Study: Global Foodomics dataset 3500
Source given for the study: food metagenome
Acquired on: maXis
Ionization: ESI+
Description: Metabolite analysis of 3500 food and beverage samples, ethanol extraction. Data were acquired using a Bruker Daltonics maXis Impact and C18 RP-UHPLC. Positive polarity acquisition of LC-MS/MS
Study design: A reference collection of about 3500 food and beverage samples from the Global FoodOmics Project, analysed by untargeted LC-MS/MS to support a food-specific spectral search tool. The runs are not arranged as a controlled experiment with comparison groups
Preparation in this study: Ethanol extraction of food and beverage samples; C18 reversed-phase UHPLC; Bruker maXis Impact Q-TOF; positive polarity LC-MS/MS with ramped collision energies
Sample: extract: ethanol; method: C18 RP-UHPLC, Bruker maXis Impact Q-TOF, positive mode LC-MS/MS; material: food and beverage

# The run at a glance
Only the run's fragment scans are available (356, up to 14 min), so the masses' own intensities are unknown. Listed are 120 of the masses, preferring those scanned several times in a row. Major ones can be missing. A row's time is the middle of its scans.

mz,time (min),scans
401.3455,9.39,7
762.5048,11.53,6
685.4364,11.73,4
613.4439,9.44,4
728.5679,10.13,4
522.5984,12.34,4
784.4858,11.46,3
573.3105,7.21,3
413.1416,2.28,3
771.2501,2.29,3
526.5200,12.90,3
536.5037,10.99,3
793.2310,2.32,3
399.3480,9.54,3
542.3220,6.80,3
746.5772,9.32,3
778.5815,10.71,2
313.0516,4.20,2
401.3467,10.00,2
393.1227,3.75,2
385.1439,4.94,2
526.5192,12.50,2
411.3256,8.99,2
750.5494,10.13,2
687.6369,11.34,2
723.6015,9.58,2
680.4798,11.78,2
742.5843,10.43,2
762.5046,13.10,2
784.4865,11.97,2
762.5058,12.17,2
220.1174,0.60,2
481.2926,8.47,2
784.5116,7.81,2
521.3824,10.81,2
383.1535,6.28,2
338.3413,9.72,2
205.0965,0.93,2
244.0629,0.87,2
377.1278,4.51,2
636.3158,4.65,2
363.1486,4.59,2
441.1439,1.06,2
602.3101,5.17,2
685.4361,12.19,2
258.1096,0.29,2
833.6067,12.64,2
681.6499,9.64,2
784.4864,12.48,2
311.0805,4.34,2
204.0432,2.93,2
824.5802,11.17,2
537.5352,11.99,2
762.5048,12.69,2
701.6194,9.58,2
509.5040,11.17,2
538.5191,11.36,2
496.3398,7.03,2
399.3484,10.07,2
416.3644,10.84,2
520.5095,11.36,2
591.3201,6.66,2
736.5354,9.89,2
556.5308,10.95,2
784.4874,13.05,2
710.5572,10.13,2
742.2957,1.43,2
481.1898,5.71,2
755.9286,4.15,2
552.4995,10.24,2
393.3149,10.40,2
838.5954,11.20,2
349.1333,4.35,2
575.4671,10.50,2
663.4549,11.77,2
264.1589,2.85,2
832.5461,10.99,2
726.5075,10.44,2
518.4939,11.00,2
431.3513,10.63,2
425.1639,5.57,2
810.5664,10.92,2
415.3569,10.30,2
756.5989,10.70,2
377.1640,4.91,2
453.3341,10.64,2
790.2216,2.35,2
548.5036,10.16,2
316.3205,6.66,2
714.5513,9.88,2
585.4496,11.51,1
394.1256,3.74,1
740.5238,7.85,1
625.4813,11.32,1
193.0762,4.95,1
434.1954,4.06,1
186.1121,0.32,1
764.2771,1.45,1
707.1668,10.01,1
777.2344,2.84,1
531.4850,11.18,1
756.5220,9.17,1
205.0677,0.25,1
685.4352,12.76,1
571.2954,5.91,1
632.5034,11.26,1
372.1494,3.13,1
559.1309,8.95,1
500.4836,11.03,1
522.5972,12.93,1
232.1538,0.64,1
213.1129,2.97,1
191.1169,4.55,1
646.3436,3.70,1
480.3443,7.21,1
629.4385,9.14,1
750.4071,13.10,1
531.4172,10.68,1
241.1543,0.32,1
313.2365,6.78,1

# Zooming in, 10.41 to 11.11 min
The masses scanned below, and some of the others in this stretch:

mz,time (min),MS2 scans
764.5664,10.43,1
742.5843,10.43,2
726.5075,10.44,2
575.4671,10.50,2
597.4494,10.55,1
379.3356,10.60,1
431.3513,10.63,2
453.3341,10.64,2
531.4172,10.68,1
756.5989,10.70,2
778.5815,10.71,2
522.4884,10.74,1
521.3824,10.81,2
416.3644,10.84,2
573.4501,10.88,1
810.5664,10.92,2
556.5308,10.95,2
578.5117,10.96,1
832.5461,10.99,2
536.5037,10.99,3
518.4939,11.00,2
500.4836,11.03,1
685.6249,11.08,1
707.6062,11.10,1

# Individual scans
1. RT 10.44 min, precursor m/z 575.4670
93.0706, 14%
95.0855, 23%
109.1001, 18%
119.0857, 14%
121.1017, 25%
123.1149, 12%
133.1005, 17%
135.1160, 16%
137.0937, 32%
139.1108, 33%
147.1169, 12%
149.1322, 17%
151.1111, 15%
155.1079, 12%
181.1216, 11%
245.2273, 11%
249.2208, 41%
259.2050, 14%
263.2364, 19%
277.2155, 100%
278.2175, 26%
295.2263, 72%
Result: Ion C36H63O5+, likely [M+H]+ of C36H62O5; structure open. Confidence 0.75.
Assigned peaks:
  95.0855 C7H11+
  109.1001 C8H13+
  119.0857 C9H11+
  121.1017 C9H13+
  133.1005 C10H13+
  135.1160 C10H15+
  139.1108 C9H15O+
  147.1169 C11H15+
  149.1322 C11H17+
  151.1111 C10H15O+
  181.1216 C11H17O2+
  249.2208 C17H29O+
  259.2050 C18H27O+
  263.2364 C18H31O+
  277.2155 C18H29O2+
  295.2263 C18H31O3+

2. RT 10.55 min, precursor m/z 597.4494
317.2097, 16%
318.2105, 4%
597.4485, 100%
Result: Comes out with scan 1, and together they fit one molecule, C36H62O5, as [M+H]+ there and [M+Na]+ here. That would make the ion C36H62NaO5+.
Assigned peaks:
  317.2097 C20H29O3+
  597.4485 C36H62NaO5+ precursor

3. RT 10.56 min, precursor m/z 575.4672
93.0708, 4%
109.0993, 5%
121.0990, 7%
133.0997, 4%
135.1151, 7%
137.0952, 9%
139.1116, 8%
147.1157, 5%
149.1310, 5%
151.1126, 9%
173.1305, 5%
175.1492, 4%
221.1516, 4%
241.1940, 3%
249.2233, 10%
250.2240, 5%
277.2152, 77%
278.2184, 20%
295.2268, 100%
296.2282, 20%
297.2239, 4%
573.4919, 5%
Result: Ion formula probably C36H63O5+. This scan alone may not settle the call. Confidence 0.74.
Assigned peaks:
  137.0952 C9H13O+
  139.1116 C9H15O+
  147.1157 C11H15+
  277.2152 C18H29O2+
  295.2268 C18H31O3+

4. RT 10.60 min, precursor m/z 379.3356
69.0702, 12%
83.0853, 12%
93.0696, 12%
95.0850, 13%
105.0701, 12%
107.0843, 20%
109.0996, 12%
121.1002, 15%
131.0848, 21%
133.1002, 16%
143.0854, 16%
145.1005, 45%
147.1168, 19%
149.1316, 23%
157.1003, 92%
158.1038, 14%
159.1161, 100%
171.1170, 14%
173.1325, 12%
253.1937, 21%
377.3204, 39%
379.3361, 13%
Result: Ion C28H43+, likely [M+H-2H2O]+ of C28H46O2; structure open. Confidence 0.76.
Assigned peaks:
  69.0702 C5H9+
  83.0853 C6H11+
  93.0696 C7H9+
  95.0850 C7H11+
  105.0701 C8H9+
  107.0843 C8H11+
  121.1002 C9H13+
  131.0848 C10H11+
  133.1002 C10H13+
  143.0854 C11H11+
  145.1005 C11H13+
  147.1168 C11H15+
  149.1316 C11H17+
  157.1003 C12H13+
  159.1161 C12H15+
  171.1170 C13H15+
  173.1325 C13H17+
  253.1937 C19H25+
  379.3361 C28H43+ precursor

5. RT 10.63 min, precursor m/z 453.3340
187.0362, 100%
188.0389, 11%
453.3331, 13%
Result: Ion formula probably C28H46NaO3+. Confidence 0.58.
Assigned peaks:
  187.0362 C9H8NaO3+
  453.3331 C28H46NaO3+ precursor
Structure candidates for C28H46O3 [M+Na]+, most likely first:
  Cc1c(O)cc2c(c1C=O)OC(C)(CCCC(C)CCCC(C)CCCC(C)C)CC2 (0.11)
  Cc1cc(O)c(C=O)c2c1OC(C)(CCCC(C)CCCC(C)CCCC(C)C)CC2 (0.10)
  CC(=O)c1c(O)ccc2c1OC(C)(CCCC(C)CCCC(C)CCCC(C)C)CC2 (0.06)
  CC(=O)c1cc2c(cc1O)OC(C)(CCCC(C)CCCC(C)CCCC(C)C)CC2 (0.04)
  not listed (0.69)

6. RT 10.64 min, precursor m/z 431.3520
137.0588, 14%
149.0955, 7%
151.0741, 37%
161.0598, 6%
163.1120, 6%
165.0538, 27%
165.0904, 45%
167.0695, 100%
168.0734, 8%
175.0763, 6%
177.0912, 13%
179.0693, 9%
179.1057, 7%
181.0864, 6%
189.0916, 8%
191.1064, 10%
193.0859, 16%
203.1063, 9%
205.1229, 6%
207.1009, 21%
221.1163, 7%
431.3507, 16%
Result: Ion formula probably C28H47O3+. Confidence 0.72.
Assigned peaks:
  137.0588 C8H9O2+
  149.0955 C10H13O+
  151.0741 C9H11O2+
  161.0598 C10H9O2+
  163.1120 C11H15O+
  165.0538 C9H9O3+
  165.0904 C10H13O2+
  167.0695 C9H11O3+
  177.0912 C11H13O2+
  179.0693 C10H11O3+
  179.1057 C11H15O2+
  181.0864 C10H13O3+
  191.1064 C12H15O2+
  193.0859 C11H13O3+
  203.1063 C13H15O2+
  207.1009 C12H15O3+
  221.1163 C13H17O3+
  431.3507 C28H47O3+ precursor

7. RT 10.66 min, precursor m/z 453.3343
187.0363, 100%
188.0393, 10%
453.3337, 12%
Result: Ion formula probably C28H46NaO3+. Confidence 0.58.
Assigned peaks:
  187.0363 C9H8NaO3+
  453.3337 C28H46NaO3+ precursor
Structure candidates for C28H46O3 [M+Na]+, most likely first:
  Cc1c(O)cc2c(c1C=O)OC(C)(CCCC(C)CCCC(C)CCCC(C)C)CC2 (0.11)
  Cc1cc(O)c(C=O)c2c1OC(C)(CCCC(C)CCCC(C)CCCC(C)C)CC2 (0.10)
  CC(=O)c1c(O)ccc2c1OC(C)(CCCC(C)CCCC(C)CCCC(C)C)CC2 (0.06)
  CC(=O)c1cc2c(cc1O)OC(C)(CCCC(C)CCCC(C)CCCC(C)C)CC2 (0.04)
  not listed (0.69)

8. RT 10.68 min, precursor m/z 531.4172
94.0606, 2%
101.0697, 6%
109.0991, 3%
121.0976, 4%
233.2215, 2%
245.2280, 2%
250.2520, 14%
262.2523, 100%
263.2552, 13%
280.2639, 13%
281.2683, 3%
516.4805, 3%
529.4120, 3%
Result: Ion formula probably C32H60KO3+. Another ion of the same compound would help confirm this. Some main peaks are unassigned, so the spectrum may be mixed.

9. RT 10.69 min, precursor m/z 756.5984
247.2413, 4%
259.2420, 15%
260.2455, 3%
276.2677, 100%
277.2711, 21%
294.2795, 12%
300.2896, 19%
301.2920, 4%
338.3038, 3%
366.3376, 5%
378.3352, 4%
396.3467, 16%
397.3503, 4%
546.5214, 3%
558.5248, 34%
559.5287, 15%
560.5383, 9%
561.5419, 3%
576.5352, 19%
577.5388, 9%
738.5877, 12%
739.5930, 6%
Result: Ion C43H82NO9+, likely [M+H]+ of C43H81NO9; structure open. Confidence 1.00. Class: Sphingolipids.
Assigned peaks:
  259.2420 C19H31+
  276.2677 C19H34N+
  294.2795 C19H36NO+
  300.2896 C18H38NO2+
  366.3376 C23H44NO2+
  396.3467 C24H46NO3+
  558.5248 C37H68NO2+
  560.5383 C37H70NO2+
  576.5352 C37H70NO3+
  738.5877 C43H80NO8+

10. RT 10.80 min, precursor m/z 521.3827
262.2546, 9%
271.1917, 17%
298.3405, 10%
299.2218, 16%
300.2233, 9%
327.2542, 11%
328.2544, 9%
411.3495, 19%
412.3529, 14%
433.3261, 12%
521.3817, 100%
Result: Ion formula probably C29H54NaO6+. This scan alone may not settle the call.

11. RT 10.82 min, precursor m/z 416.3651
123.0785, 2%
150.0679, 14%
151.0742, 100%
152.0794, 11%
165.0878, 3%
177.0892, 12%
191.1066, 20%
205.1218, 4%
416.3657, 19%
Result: Ranked ion formulas (unconfirmed): C24H51NO2P+, score 0.15.

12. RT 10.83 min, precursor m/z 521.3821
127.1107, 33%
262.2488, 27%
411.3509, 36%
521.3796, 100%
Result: Ion formula probably C29H54NaO6+. This scan alone may not settle the call.

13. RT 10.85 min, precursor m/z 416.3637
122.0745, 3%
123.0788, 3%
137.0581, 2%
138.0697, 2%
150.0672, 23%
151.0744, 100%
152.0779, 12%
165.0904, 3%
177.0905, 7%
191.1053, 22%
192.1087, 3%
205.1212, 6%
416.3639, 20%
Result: Ranked ion formulas (unconfirmed): C26H46N3O+, score 0.26.

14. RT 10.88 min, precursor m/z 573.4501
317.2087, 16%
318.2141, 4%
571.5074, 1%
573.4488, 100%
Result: Ion formula probably C34H62NaO5+. This scan alone may not settle the call. Confidence 0.74.
Assigned peaks:
  317.2087 C18H30NaO3+
  573.4488 C34H62NaO5+ precursor

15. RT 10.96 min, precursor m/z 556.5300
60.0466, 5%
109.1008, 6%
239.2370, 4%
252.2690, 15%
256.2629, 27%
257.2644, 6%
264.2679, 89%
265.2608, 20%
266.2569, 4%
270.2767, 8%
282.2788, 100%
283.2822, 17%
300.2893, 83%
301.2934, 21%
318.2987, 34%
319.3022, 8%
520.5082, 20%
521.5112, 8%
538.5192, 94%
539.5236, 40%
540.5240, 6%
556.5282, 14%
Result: Composition C34H70NO4+; not identified further. Confidence 1.00.
Assigned peaks:
  109.1008 C8H13+
  252.2690 C17H34N+
  256.2629 C16H34NO+
  264.2679 C18H34N+
  282.2788 C18H36NO+
  300.2893 C18H38NO2+
  318.2987 C18H40NO3+
  520.5082 C34H66NO2+
  538.5192 C34H68NO3+
  556.5282 C34H70NO4+ precursor

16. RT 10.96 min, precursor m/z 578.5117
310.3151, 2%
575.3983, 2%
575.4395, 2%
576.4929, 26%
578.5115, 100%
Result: Composition C34H69NNaO4+; not identified further. Another ion of the same compound would help confirm this.

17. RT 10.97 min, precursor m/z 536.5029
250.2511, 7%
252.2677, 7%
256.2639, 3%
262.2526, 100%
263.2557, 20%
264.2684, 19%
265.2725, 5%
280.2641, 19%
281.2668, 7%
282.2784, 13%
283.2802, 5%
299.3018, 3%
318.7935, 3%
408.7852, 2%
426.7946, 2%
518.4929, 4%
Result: A weak lead: Cer 34:2;O2, C34H65NO3, [M+H]+. Confidence 0.53.
Assigned peaks:
  250.2511 C17H32N+
  252.2677 C17H34N+
  262.2526 C18H32N+
  264.2684 C18H34N+
  280.2641 C18H34NO+
  282.2784 C18H36NO+

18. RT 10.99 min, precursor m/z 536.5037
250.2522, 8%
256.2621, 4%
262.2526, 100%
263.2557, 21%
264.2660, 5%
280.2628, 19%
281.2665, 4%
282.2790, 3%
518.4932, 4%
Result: A weak lead: Cer 34:2;O2, C34H65NO3, [M+H]+. Confidence 0.54.
Assigned peaks:
  250.2522 C17H32N+
  262.2526 C18H32N+
  280.2628 C18H34NO+

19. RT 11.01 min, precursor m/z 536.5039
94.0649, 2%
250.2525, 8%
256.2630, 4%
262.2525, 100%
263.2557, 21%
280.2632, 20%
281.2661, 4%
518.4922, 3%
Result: A weak lead: Cer 34:2;O2, C34H65NO3, [M+H]+. Confidence 0.54.
Assigned peaks:
  250.2525 C17H32N+
  262.2525 C18H32N+
  280.2632 C18H34NO+

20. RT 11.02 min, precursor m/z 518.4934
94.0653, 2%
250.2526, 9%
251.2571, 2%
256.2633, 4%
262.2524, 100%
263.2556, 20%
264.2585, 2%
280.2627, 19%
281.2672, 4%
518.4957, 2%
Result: Appears at about the same time as scan 17, and the two masses fit one molecule, C34H65NO3, as [M+H]+ there and [M+H-H2O]+ here. So this ion is probably C34H64NO2+.
Assigned peaks:
  250.2526 C17H32N+
  256.2633 C16H34NO+
  262.2524 C18H32N+
  280.2627 C18H34NO+
  518.4957 C34H64NO2+ precursor

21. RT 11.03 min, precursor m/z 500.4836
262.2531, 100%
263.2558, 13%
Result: Ion formula probably C34H62NO+. Another ion of the same compound would help confirm this. Confidence 0.80.
Assigned peaks:
  262.2531 C18H32N+

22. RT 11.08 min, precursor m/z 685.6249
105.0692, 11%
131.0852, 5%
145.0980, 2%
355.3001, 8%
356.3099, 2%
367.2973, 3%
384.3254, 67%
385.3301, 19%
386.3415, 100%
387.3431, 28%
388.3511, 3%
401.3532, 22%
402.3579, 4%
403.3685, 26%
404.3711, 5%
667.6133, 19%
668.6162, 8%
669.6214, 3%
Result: Ion formula probably C44H81N2O3+. Confidence 0.59.
Assigned peaks:
  105.0692 C8H9+
  131.0852 C10H11+
  355.3001 C25H39O+
  384.3254 C26H42NO+
  386.3415 C26H44NO+
  401.3532 C26H45N2O+
  403.3685 C26H47N2O+
  667.6133 C44H79N2O2+
Structure candidates for C44H80N2O3 [M+H]+, most likely first:
  CCCCCCCCCCCCCCCCCC(=O)NCc1cccc(CNC(=O)CCCCCCCCCCC(O)CCCCCC)c1 (0.26)
  not listed (0.74)

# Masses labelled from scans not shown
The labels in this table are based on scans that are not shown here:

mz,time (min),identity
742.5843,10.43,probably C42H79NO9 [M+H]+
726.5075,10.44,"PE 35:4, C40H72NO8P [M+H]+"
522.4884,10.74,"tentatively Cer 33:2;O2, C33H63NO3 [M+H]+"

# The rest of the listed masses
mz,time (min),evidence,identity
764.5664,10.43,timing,probably [M+Na]+ of the molecule that gives 742.5843 (C42H79NO9)
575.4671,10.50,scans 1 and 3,probably C36H62O5 [M+H]+
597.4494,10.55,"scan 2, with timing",probably [M+Na]+ of the molecule that gives 575.4671 (C36H62O5)
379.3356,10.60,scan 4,probably C28H46O2 [M+H-2H2O]+
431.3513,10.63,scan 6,tentatively C28H47O3+
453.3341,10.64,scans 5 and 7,tentatively C28H46NaO3+
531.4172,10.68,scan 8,tentatively C32H60KO3+ (the spectrum may be mixed)
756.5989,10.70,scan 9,probably C43H81NO9 [M+H]+
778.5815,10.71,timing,probably [M+Na]+ of the molecule that gives 756.5989 (C43H81NO9)
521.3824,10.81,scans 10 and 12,tentatively C29H54NaO6+
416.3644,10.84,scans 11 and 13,unknown
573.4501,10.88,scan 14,tentatively C34H62NaO5+
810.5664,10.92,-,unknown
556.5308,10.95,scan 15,C34H70NO4+
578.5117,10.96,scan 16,probably C34H69NNaO4+
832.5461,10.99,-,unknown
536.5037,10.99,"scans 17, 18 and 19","tentatively Cer 34:2;O2, C34H65NO3 [M+H]+"
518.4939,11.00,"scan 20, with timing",probably [M+H-H2O]+ of the molecule that gives 536.5037 (tentatively Cer 34:2;O2)
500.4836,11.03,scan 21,tentatively C34H62NO+
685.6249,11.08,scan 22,tentatively C44H81N2O3+
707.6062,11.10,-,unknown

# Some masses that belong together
- At 10.43 min, 2 masses probably come from one molecule, C42H79NO9: 742.5843 [M+H]+ and 764.5664 [M+Na]+.
- At 10.50 min, 2 masses probably come from one molecule, C36H62O5: 575.4671 [M+H]+ and 597.4494 [M+Na]+.
- At 10.70 min, 2 masses probably come from one molecule, C43H81NO9: 756.5989 [M+H]+ and 778.5815 [M+Na]+.
- At 10.99 min, 2 masses probably come from one molecule, tentatively Cer 34:2;O2 (C34H65NO3): 536.5037 [M+H]+ and 518.4939 [M+H-H2O]+.